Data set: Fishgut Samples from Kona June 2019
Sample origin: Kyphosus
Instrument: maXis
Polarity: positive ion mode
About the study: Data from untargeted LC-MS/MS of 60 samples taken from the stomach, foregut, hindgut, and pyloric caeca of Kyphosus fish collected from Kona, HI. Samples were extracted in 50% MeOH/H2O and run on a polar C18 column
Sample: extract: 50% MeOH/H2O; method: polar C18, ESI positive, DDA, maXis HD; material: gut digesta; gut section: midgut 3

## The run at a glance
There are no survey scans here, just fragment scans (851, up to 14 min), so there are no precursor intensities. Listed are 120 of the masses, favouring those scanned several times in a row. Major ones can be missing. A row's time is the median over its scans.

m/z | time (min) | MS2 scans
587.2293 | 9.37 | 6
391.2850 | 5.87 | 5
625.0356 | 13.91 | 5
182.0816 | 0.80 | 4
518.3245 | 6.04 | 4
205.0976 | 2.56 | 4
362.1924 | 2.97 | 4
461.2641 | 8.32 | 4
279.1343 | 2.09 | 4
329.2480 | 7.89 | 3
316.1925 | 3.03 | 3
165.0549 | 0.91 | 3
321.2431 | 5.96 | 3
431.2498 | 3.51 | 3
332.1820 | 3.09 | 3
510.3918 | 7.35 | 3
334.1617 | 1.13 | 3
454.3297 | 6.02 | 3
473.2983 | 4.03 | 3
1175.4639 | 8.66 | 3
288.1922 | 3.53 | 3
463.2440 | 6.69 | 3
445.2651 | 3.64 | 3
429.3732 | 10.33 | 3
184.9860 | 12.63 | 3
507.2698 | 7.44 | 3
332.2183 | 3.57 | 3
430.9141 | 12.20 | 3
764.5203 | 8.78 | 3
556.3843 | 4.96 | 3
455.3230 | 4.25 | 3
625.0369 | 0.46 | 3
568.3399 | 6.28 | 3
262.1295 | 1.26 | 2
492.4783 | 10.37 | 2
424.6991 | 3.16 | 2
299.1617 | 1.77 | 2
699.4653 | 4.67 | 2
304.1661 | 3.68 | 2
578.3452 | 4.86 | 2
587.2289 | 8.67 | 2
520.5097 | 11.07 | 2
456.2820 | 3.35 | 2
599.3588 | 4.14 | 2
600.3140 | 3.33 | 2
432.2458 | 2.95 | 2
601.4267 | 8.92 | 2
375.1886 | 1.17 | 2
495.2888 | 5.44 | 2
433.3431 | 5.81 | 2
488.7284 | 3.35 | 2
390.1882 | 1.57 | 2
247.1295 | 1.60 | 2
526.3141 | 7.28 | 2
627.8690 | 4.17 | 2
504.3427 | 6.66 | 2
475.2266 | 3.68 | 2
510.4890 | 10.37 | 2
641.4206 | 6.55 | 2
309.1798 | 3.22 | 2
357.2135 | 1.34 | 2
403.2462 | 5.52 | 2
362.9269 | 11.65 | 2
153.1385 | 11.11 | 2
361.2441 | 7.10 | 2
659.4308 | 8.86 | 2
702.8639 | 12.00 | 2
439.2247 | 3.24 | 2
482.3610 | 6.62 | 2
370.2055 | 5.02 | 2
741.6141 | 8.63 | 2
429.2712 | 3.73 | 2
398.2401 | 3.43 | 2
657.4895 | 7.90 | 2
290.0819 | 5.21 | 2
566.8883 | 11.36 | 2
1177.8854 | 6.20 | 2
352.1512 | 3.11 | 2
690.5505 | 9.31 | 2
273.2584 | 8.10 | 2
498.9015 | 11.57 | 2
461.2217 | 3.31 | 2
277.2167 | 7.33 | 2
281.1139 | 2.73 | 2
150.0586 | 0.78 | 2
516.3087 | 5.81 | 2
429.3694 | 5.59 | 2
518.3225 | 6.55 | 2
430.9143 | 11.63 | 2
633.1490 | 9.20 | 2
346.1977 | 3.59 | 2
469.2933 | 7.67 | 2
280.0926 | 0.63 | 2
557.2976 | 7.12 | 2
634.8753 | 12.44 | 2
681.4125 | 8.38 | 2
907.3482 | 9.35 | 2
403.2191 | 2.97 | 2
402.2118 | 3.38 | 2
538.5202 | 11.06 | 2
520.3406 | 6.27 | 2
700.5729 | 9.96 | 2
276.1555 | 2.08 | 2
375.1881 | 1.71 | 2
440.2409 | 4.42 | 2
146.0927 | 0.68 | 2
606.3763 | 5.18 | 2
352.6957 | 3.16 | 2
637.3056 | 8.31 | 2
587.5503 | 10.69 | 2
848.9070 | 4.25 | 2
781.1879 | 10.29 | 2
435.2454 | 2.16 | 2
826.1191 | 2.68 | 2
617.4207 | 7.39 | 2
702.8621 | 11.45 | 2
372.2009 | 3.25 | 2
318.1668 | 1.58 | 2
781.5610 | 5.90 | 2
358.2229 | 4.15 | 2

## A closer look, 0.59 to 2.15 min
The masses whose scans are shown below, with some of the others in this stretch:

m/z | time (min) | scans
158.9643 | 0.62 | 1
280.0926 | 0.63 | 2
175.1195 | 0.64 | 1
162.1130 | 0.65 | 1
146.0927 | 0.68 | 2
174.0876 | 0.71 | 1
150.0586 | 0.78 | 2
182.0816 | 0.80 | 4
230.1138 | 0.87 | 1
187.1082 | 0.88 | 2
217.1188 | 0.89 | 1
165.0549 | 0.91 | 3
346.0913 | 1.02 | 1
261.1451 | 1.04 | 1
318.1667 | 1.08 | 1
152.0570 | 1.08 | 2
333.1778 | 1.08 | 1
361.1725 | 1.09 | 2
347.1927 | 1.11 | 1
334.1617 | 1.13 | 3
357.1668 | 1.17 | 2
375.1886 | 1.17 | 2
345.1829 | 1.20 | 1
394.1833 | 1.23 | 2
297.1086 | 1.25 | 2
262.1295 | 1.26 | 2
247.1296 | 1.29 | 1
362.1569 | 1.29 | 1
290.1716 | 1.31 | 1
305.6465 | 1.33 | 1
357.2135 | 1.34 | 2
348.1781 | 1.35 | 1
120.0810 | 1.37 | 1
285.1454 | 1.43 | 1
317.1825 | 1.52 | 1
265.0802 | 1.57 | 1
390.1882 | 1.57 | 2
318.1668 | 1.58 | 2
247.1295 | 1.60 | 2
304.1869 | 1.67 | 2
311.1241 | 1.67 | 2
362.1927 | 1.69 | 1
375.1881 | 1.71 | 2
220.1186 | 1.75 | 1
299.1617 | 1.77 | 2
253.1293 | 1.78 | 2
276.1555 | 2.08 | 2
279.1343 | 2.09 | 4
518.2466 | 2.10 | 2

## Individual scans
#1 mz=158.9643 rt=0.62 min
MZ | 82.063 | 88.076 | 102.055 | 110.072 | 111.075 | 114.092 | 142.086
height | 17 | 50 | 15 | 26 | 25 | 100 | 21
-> No annotation.

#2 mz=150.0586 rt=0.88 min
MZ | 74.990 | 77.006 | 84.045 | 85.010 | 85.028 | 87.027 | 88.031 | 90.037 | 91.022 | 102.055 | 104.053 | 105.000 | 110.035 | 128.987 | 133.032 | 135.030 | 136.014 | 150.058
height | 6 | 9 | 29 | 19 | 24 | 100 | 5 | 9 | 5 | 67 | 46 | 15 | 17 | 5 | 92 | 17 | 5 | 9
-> [M+H]+ of C5H11NO2S; best candidate, uncertain: Methionine, CSCCC(N)C(=O)O. Estimated probability 0.62. Likely class: Carboxylic acids and derivatives.
Annotated peaks:
  150.058 precursor
  133.032 C5H9O2S+
  105.000 C3H5O2S+
  104.053 C4H10NS+
  102.055 C4H8NO2+
  91.022 C3H7OS+
  90.037 C3H8NS+
  87.027 C4H7S+
  85.028 C4H5O2+
  85.010 C4H5S+
  84.045 C4H6NO+
  77.006 C2H5OS+
  74.990 C2H3OS+
Chance of each structure for C5H11NO2S [M+H]+:
  Methionine, CSCCC(N)C(=O)O, p=0.62
  none of these, p=0.38

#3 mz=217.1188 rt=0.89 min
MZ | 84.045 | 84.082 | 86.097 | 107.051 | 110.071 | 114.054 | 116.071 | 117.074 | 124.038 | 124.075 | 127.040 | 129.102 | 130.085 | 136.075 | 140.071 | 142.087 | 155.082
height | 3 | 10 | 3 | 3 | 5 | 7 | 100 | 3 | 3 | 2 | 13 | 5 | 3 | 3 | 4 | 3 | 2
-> Likely formula C9H16N2O4 ([M+H]+, ion C9H17N2O4+). Estimated probability 0.75. Likely class: Carboxylic acids and derivatives.
Annotated peaks:
  129.102 C6H13N2O+
  127.040 C6H7O3+
  116.071 C5H10NO2+
  114.054 C5H8NO2+
  84.082 C5H10N+

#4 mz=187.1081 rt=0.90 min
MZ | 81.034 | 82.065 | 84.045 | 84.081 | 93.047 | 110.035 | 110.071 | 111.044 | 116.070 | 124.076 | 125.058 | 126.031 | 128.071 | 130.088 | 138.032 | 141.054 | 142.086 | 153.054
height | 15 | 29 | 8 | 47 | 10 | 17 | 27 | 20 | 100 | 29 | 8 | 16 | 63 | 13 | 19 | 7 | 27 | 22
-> Likely formula C8H14N2O3 ([M+H]+, ion C8H15N2O3+). Estimated probability 0.86. Likely class: Carboxylic acids and derivatives.
Annotated peaks:
  142.086 C7H12NO2+
  141.054 C7H9O3+
  128.071 C6H10NO2+
  126.031 C6H6O3+•
  124.076 C7H10NO+
  116.070 C5H10NO2+
  111.044 C6H7O2+
  84.081 C5H10N+
  84.045 C4H6NO+
  82.065 C5H8N+
  81.034 C5H5O+
Chance of each structure for C8H14N2O3 [M+H]+:
  Alanyl-proline, CC(N)C(=O)N1CCCC1C(=O)O, p=0.11
  1-[2-(methylamino)acetyl]pyrrolidine-2-carboxylic acid, CNCC(=O)N1CCCC1C(=O)O, p=0.03
  none of these, p=0.86

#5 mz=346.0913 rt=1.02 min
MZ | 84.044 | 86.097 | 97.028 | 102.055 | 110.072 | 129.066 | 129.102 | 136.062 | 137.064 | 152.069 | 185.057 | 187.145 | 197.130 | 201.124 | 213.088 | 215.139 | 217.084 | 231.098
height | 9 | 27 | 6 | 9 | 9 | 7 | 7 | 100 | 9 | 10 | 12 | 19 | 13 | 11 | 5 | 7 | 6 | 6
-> Formula candidates: C11H17N5O6P+, score 0.12. By mass alone: 136.062 C5H6N5+, 129.102 C6H13N2O+, 129.066 C5H9N2O2+, 110.072 C5H8N3+, 102.055 C4H8NO2+, 86.097 C5H12N+, 84.044 C4H6NO+. Commonly read as 136.062 (protonated adenine), 86.097 (leucine or isoleucine immonium), though other structures fit.

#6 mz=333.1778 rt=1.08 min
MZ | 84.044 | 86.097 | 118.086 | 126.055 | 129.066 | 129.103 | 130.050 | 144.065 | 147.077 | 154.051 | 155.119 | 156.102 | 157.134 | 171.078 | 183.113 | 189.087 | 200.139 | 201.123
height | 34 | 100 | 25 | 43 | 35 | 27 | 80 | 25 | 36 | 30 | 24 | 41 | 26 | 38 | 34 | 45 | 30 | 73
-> Tentative composition C13H25N4O6+. The call may need more than this one scan. Estimated probability 0.61.
Annotated peaks:
  201.123 C9H17N2O3+
  200.139 C9H18N3O2+
  189.087 C7H13N2O4+
  183.113 C9H15N2O2+
  171.078 C10H9N3+•
  157.134 C8H17N2O+
  156.102 C8H14NO2+
  155.119 C8H15N2O+
  147.077 C5H11N2O3+
  144.065 C6H10NO3+
  130.050 C5H8NO3+
  129.103 C6H13N2O+
  129.066 C5H9N2O2+
  126.055 C6H8NO2+
  118.086 C5H12NO2+
  86.097 C5H12N+
  84.044 C4H6NO+

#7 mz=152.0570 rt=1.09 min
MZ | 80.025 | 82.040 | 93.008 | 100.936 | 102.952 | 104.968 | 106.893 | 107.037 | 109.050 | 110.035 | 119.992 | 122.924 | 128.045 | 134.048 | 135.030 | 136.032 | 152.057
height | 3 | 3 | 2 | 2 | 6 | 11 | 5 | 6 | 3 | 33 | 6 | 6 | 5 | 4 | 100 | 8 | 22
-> Ion formula C5H6N5O+; adduct and structure open. Estimated probability 0.98. Likely class: Imidazopyrimidines. This scan alone may not settle the call.
Annotated peaks:
  152.057 precursor
  135.030 C5H3N4O+
  110.035 C4H4N3O+

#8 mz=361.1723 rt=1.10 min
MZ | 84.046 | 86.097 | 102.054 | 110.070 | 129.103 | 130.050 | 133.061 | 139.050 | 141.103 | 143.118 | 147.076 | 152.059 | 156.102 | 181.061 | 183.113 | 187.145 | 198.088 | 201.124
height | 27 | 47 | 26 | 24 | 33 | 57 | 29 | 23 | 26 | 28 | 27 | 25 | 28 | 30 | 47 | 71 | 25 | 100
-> Likely formula C14H24N4O7 ([M+H]+, ion C14H25N4O7+). Estimated probability 0.87.
Annotated peaks:
  201.124 C9H17N2O3+
  198.088 C8H12N3O3+
  183.113 C9H15N2O2+
  181.061 C8H9N2O3+
  156.102 C8H14NO2+
  152.059 C7H8N2O2+•
  147.076 C5H11N2O3+
  143.118 C7H15N2O+
  141.103 C7H13N2O+
  139.050 C6H7N2O2+
  133.061 C4H9N2O3+
  130.050 C5H8NO3+
  129.103 C6H13N2O+
  110.070 C5H8N3+
  102.054 C4H8NO2+
  86.097 C5H12N+

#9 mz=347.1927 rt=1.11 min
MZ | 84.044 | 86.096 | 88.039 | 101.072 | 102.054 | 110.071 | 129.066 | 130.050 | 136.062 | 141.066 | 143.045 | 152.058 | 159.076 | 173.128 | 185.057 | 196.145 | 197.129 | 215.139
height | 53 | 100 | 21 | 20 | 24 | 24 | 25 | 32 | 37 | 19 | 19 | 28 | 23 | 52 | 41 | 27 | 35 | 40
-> By mass alone: 173.128 C8H17N2O2+, 143.045 C5H7N2O3+, 141.066 C6H9N2O2+, 130.050 C5H8NO3+, 129.066 C5H9N2O2+, 110.071 C5H8N3+, 101.072 C4H9N2O+, 88.039 C3H6NO2+, 86.096 C5H12N+, 84.044 C4H6NO+. Commonly read as 110.071 (histidine immonium), 86.096 (leucine or isoleucine immonium), 84.044 (glutamate or glutamine fragment), though other structures fit.

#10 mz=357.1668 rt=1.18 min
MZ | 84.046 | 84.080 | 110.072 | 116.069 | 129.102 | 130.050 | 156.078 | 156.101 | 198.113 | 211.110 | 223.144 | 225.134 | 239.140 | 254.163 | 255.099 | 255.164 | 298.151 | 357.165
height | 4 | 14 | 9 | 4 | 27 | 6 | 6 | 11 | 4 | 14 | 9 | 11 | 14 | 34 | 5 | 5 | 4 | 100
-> Precursor loses C6H10O4 to 211.110. By mass alone: 130.050 C5H8NO3+, 129.102 C6H13N2O+, 110.072 C5H8N3+, 84.080 C5H10N+. Commonly read as 110.072 (histidine immonium), 84.080 (lysine or pipecolate immonium), though other structures fit.

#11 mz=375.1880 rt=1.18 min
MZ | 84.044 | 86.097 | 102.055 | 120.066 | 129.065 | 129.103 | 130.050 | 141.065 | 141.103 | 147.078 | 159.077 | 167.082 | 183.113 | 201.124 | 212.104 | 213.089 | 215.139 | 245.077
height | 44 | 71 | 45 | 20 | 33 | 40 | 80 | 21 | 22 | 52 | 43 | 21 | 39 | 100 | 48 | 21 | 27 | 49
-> Likely formula C15H26N4O7 ([M+H]+, ion C15H27N4O7+). Estimated probability 0.85.
Annotated peaks:
  245.077 C9H13N2O6+
  215.139 C10H19N2O3+
  212.104 C9H14N3O3+
  201.124 C9H17N2O3+
  183.113 C9H15N2O2+
  167.082 C8H11N2O2+
  159.077 C6H11N2O3+
  147.078 C5H11N2O3+
  141.103 C7H13N2O+
  130.050 C5H8NO3+
  129.103 C6H13N2O+
  129.065 C5H9N2O2+
  120.066 C4H10NO3+
  102.055 C4H8NO2+
  86.097 C5H12N+
  84.044 C4H6NO+

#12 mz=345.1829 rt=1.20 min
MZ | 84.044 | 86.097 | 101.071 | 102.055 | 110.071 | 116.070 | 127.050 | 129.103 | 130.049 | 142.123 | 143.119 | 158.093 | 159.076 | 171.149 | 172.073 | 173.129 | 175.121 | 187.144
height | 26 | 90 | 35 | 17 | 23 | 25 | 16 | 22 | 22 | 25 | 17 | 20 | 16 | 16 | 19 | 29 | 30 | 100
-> By mass alone: 173.129 C8H17N2O2+, 159.076 C6H11N2O3+, 143.119 C7H15N2O+, 142.123 C8H16NO+, 127.050 C5H7N2O2+, 110.071 C5H8N3+, 102.055 C4H8NO2+, 101.071 C4H9N2O+, 86.097 C5H12N+, 84.044 C4H6NO+. Commonly read as 110.071 (histidine immonium), 86.097 (leucine or isoleucine immonium), 84.044 (glutamate or glutamine fragment), though other structures fit.

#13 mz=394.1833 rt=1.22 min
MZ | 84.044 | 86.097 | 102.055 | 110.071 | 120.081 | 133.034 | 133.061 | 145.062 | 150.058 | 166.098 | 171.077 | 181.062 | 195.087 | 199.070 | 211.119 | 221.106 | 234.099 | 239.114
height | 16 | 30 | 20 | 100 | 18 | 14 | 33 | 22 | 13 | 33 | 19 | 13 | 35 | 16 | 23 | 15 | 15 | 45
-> By mass alone: 166.098 C8H12N3O+, 120.081 C8H10N+, 110.071 C5H8N3+, 102.055 C4H8NO2+, 86.097 C5H12N+. Commonly read as 120.081 (phenylalanine immonium), 110.071 (histidine immonium), 86.097 (leucine or isoleucine immonium), though other structures fit.

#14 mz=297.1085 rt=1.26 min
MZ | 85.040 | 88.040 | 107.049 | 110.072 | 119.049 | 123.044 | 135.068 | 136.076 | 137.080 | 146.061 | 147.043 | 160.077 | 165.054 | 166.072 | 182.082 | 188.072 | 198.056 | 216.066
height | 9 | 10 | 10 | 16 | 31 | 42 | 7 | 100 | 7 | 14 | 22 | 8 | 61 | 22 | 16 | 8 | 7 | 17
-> Tentatively Aspartyltyrosine, NC(CC(=O)O)C(=O)NC(Cc1ccc(O)cc1)C(=O)O or a related isomer (C13H16N2O6, [M+H]+). Estimated probability 0.51.
Annotated peaks:
  216.066 C12H10NO3+
  198.056 C12H8NO2+
  182.082 C9H12NO3+
  166.072 C5H12NO5+
  165.054 C9H9O3+
  160.077 C10H10NO+
  136.076 C8H10NO+
  123.044 C7H7O2+
  119.049 C8H7O+
  107.049 C7H7O+
  88.040 C3H6NO2+
  85.040 C3H5N2O+
Chance of each structure for C13H16N2O6 [M+H]+:
  Aspartyltyrosine, NC(CC(=O)O)C(=O)NC(Cc1ccc(O)cc1)C(=O)O, p=0.39
  NC(CC(=O)NC(Cc1ccc(O)cc1)C(=O)O)C(=O)O, p=0.30
  none of these, p=0.31

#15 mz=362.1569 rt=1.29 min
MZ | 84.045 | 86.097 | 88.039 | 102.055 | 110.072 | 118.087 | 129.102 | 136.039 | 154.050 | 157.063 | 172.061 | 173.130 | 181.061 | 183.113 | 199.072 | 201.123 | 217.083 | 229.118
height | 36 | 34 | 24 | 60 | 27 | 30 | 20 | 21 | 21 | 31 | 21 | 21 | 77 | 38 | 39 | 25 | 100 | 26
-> Tentatively Asp-Glu-Val, CC(C)C(NC(=O)C(CCC(=O)O)NC(=O)C(N)CC(=O)O)C(=O)O or a related isomer (C14H23N3O8, [M+H]+). Estimated probability 0.62.
Annotated peaks:
  229.118 C10H17N2O4+
  217.083 C8H13N2O5+
  201.123 C9H17N2O3+
  199.072 C8H11N2O4+
  183.113 C9H15N2O2+
  181.061 C8H9N2O3+
  172.061 C7H10NO4+
  157.063 C9H7N3+•
  154.050 C7H8NO3+
  136.039 C7H6NO2+
  129.102 C6H13N2O+
  118.087 C5H12NO2+
  110.072 C5H8N3+
  102.055 C4H8NO2+
  88.039 C3H6NO2+
  86.097 C5H12N+
  84.045 C4H6NO+

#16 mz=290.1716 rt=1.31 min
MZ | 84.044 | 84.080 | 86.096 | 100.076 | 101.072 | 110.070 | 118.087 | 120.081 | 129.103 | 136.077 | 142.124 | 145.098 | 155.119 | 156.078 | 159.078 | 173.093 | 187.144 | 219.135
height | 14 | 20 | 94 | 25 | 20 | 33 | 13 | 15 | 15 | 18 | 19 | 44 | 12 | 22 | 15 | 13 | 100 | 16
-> Tentative composition C12H24N3O5+. Estimated probability 0.54.
Annotated peaks:
  219.135 C9H19N2O4+
  187.144 C9H19N2O2+
  173.093 C7H13N2O3+
  156.078 C6H10N3O2+
  145.098 C6H13N2O2+
  129.103 C6H13N2O+
  120.081 C8H10N+
  118.087 C5H12NO2+
  100.076 C5H10NO+
  86.096 C5H12N+
  84.080 C5H10N+
  84.044 C4H6NO+
Chance of each structure for C12H23N3O5 [M+H]+:
  Thr-Ala-Val, CC(NC(=O)C(N)C(C)O)C(=O)NC(C(=O)O)C(C)C, p=0.05
  Thr-Ile-Gly, CCC(C)C(NC(=O)C(N)C(C)O)C(=O)NCC(=O)O, p=0.04
  Ala-Ser-Ile, CCC(C)C(NC(=O)C(CO)NC(=O)C(C)N)C(=O)O, p=0.04
  none of these, p=0.87

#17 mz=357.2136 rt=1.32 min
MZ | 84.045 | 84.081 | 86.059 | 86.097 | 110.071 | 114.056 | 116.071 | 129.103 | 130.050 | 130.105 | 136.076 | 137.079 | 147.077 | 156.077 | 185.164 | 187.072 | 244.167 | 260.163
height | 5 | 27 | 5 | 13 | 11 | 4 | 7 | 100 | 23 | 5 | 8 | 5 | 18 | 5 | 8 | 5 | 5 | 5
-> Likely formula C16H28N4O5 ([M+H]+, ion C16H29N4O5+). Estimated probability 0.79.
Annotated peaks:
  187.072 C7H11N2O4+
  185.164 C10H21N2O+
  156.077 C6H10N3O2+
  147.077 C5H11N2O3+
  136.076 C8H10NO+
  130.050 C5H8NO3+
  129.103 C6H13N2O+
  116.071 C5H10NO2+
  110.071 C5H8N3+
  86.097 C5H12N+
  86.059 C4H8NO+
  84.081 C5H10N+
  84.045 C4H6NO+

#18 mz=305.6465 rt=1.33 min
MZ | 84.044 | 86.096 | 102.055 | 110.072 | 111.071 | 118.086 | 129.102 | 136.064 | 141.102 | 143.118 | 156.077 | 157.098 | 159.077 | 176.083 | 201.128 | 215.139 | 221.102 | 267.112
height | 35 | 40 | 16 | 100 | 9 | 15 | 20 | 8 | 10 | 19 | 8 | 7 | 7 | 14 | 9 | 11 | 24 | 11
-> By mass alone: 102.055 C4H8NO2+, 86.096 C5H12N+, 84.044 C4H6NO+. Commonly read as 86.096 (leucine or isoleucine immonium), 84.044 (glutamate or glutamine fragment), though other structures fit.

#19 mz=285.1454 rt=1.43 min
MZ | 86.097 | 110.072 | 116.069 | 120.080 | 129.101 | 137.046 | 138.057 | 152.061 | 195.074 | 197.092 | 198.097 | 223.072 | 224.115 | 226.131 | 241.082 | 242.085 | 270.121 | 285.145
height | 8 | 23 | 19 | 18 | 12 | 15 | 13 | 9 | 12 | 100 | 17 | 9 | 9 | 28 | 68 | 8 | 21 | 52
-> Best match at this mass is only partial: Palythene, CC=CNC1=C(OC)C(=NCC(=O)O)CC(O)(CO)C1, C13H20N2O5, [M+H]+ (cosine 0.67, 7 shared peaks). By mass alone: 137.046 C5H5N4O+, 110.072 C5H8N3+, 86.097 C5H12N+. Commonly read as 110.072 (histidine immonium), though other structures fit.

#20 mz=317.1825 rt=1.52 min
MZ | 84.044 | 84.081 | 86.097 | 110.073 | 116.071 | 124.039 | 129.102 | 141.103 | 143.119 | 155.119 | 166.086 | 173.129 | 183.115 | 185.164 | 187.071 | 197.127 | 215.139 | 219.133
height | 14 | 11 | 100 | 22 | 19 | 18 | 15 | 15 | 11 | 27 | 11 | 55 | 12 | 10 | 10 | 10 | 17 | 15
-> Tentative composition C13H25N4O5+. The call may need more than this one scan. Estimated probability 0.57.
Annotated peaks:
  215.139 C10H19N2O3+
  187.071 C7H11N2O4+
  185.164 C10H21N2O+
  173.129 C8H17N2O2+
  166.086 C9H12NO2+
  143.119 C7H15N2O+
  141.103 C7H13N2O+
  129.102 C6H13N2O+
  124.039 C6H6NO2+
  116.071 C5H10NO2+
  86.097 C5H12N+
  84.081 C5H10N+
  84.044 C4H6NO+
Chance of each structure for C13H24N4O5 [M+H]+:
  Gln-Ala-Val, CC(NC(=O)C(N)CCC(N)=O)C(=O)NC(C(=O)O)C(C)C, p=0.30
  none of these, p=0.70

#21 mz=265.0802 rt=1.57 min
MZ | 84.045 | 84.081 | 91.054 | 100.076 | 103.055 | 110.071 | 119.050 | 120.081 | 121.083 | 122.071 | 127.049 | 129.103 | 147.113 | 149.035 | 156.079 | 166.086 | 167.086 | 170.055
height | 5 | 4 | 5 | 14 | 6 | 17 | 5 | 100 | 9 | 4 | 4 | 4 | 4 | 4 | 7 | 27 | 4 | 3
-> Tentative composition C10H14N2NaO5+. The call may need more than this one scan. Estimated probability 0.62.
Annotated peaks:
  166.086 C9H12NO2+
  156.079 C9H11NNa+
  120.081 C8H10N+
  119.050 C8H7O+
  103.055 C8H7+
  100.076 C5H10NO+
  91.054 C7H7+
  84.045 C4H6NO+
Chance of each structure for C10H14N2O5 [M+Na]+:
  Thymidine, Cc1cn(C2CC(O)C(CO)O2)c(=O)[nH]c1=O, p=0.28
  none of these, p=0.72

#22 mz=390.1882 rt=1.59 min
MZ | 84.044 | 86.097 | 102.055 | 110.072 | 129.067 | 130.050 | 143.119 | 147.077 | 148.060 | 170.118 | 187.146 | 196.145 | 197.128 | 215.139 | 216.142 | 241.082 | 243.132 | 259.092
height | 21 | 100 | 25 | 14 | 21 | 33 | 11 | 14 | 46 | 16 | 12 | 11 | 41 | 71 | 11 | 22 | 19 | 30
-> Tentatively Leu-Glu-Glu, CC(C)CC(N)C(=O)NC(CCC(=O)O)C(=O)NC(CCC(=O)O)C(=O)O or a related isomer (C16H27N3O8, [M+H]+). Estimated probability 0.52.
Annotated peaks:
  259.092 C10H15N2O6+
  241.082 C10H13N2O5+
  215.139 C10H19N2O3+
  197.128 C10H17N2O2+
  196.145 C10H18N3O+
  170.118 C9H16NO2+
  148.060 C5H10NO4+
  147.077 C5H11N2O3+
  143.119 C7H15N2O+
  130.050 C5H8NO3+
  129.067 C5H9N2O2+
  110.072 C5H8N3+
  102.055 C4H8NO2+
  86.097 C5H12N+
  84.044 C4H6NO+
Chance of each structure for C16H27N3O8 [M+H]+:
  Leu-Glu-Glu, CC(C)CC(N)C(=O)NC(CCC(=O)O)C(=O)NC(CCC(=O)O)C(=O)O, p=0.40
  Ile-Glu-Glu, CCC(C)C(N)C(=O)NC(CCC(=O)O)C(=O)NC(CCC(=O)O)C(=O)O, p=0.06
  none of these, p=0.54

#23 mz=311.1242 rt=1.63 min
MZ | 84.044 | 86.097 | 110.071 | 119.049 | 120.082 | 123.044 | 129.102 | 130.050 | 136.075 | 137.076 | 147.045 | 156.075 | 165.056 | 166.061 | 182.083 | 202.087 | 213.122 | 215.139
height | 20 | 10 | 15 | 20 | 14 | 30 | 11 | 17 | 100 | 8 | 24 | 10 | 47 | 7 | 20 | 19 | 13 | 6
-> Likely Glutamyltyrosine, NC(CCC(=O)NC(Cc1ccc(O)cc1)C(=O)O)C(=O)O (C14H18N2O6, [M+H]+). Estimated probability 0.86. Likely class: Carboxylic acids and derivatives.
Annotated peaks:
  202.087 C12H12NO2+
  147.045 C9H7O2+
  136.075 C8H10NO+ tyrosine immonium
  130.050 C5H8NO3+
  129.102 C6H13N2O+
  123.044 C7H7O2+
  120.082 C8H10N+ phenylalanine immonium
  119.049 C8H7O+
  86.097 C5H12N+
  84.044 C4H6NO+
Chance of each structure for C14H18N2O6 [M+H]+:
  Glutamyltyrosine, NC(CCC(=O)NC(Cc1ccc(O)cc1)C(=O)O)C(=O)O, p=0.86
  none of these, p=0.14

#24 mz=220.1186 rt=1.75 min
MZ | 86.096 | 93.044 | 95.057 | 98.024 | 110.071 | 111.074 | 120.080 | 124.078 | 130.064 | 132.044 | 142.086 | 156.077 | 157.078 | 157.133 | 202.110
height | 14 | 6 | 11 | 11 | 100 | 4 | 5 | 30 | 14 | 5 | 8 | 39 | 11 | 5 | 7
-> Tentative composition C9H18NO5+. The call may need more than this one scan.

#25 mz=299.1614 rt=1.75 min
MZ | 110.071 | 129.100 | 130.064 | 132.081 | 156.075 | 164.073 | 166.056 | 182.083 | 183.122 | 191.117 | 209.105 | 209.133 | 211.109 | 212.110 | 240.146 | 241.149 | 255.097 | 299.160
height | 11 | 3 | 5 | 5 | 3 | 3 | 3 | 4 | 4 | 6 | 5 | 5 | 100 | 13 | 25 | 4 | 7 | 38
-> Tentative composition C14H23N2O5+. Estimated probability 0.77.
Annotated peaks:
  299.160 precursor
  255.097 C11H15N2O5+
  211.109 C10H15N2O3+
  132.081 C9H10N+

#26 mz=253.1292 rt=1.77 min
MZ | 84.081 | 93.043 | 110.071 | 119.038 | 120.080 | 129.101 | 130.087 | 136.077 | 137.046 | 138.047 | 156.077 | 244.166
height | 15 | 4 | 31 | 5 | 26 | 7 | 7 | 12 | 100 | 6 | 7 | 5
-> Formula candidates: C11H17N4O3+, score 0.13. By mass alone: 156.077 C6H10N3O2+, 137.046 C5H5N4O+, 130.087 C6H12NO2+, 110.071 C5H8N3+, 84.081 C5H10N+. Commonly read as 110.071 (histidine immonium), though other structures fit.

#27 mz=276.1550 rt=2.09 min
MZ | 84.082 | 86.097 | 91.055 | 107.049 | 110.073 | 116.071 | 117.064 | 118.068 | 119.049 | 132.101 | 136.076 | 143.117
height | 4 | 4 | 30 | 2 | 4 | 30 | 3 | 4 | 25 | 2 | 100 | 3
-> Formula candidates: C11H22N3O5+, score 0.12. By mass alone: 116.071 C5H10NO2+, 91.055 C7H7+. Commonly read as 91.055 (benzyl or tropylium), though other structures fit.

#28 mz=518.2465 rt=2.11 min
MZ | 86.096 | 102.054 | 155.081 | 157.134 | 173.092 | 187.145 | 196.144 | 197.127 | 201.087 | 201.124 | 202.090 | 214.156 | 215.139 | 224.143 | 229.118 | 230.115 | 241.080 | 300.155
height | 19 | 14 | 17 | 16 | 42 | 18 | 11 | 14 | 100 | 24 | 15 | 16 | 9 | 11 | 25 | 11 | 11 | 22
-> By mass alone: 173.092 C7H13N2O3+, 155.081 C7H11N2O2+, 86.096 C5H12N+. Commonly read as 86.096 (leucine or isoleucine immonium), though other structures fit.

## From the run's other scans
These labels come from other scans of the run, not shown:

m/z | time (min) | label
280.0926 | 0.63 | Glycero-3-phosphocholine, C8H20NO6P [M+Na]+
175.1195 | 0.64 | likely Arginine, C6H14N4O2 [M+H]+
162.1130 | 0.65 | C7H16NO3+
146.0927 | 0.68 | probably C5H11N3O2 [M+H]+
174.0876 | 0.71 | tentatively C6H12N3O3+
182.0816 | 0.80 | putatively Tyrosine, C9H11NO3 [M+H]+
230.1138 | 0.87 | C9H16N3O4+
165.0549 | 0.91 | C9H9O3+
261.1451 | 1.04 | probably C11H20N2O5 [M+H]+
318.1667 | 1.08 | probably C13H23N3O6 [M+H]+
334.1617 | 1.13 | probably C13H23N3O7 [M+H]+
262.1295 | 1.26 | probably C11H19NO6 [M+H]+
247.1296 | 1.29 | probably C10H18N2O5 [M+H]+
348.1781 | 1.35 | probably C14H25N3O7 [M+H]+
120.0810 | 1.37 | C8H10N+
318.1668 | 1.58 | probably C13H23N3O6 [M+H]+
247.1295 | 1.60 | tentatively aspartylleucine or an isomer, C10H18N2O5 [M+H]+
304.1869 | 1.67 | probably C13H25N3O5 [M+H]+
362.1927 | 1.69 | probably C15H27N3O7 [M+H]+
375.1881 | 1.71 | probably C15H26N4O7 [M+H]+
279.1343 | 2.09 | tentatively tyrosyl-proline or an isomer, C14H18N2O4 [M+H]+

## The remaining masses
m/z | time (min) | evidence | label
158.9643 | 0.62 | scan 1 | unlabelled
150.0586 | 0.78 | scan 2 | tentatively Methionine, C5H11NO2S [M+H]+
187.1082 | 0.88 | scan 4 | probably C8H14N2O3 [M+H]+
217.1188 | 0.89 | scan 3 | probably C9H16N2O4 [M+H]+
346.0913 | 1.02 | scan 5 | unlabelled
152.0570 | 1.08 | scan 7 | probably C5H6N5O+
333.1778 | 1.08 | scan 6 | tentatively C13H25N4O6+
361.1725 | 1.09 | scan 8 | probably C14H24N4O7 [M+H]+
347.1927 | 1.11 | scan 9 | unlabelled
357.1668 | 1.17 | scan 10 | unlabelled
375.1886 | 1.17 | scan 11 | probably C15H26N4O7 [M+H]+
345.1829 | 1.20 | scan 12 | unlabelled
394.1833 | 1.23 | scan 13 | unlabelled
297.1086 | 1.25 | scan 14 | tentatively Aspartyltyrosine or an isomer, C13H16N2O6 [M+H]+
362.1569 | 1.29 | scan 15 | tentatively Asp-Glu-Val or an isomer, C14H23N3O8 [M+H]+
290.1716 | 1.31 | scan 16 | tentatively C12H24N3O5+
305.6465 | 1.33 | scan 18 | unlabelled
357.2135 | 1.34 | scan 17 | probably C16H28N4O5 [M+H]+
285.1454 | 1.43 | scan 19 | unlabelled
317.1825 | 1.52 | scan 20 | tentatively C13H25N4O5+
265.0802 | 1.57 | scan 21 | tentatively C10H14N2NaO5+
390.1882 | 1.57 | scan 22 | tentatively Leu-Glu-Glu or an isomer, C16H27N3O8 [M+H]+
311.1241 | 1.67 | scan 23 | likely Glutamyltyrosine, C14H18N2O6 [M+H]+
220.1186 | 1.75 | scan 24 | tentatively C9H18NO5+
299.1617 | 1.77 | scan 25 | tentatively C14H23N2O5+
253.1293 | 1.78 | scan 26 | unlabelled
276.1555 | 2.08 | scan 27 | unlabelled
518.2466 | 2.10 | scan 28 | unlabelled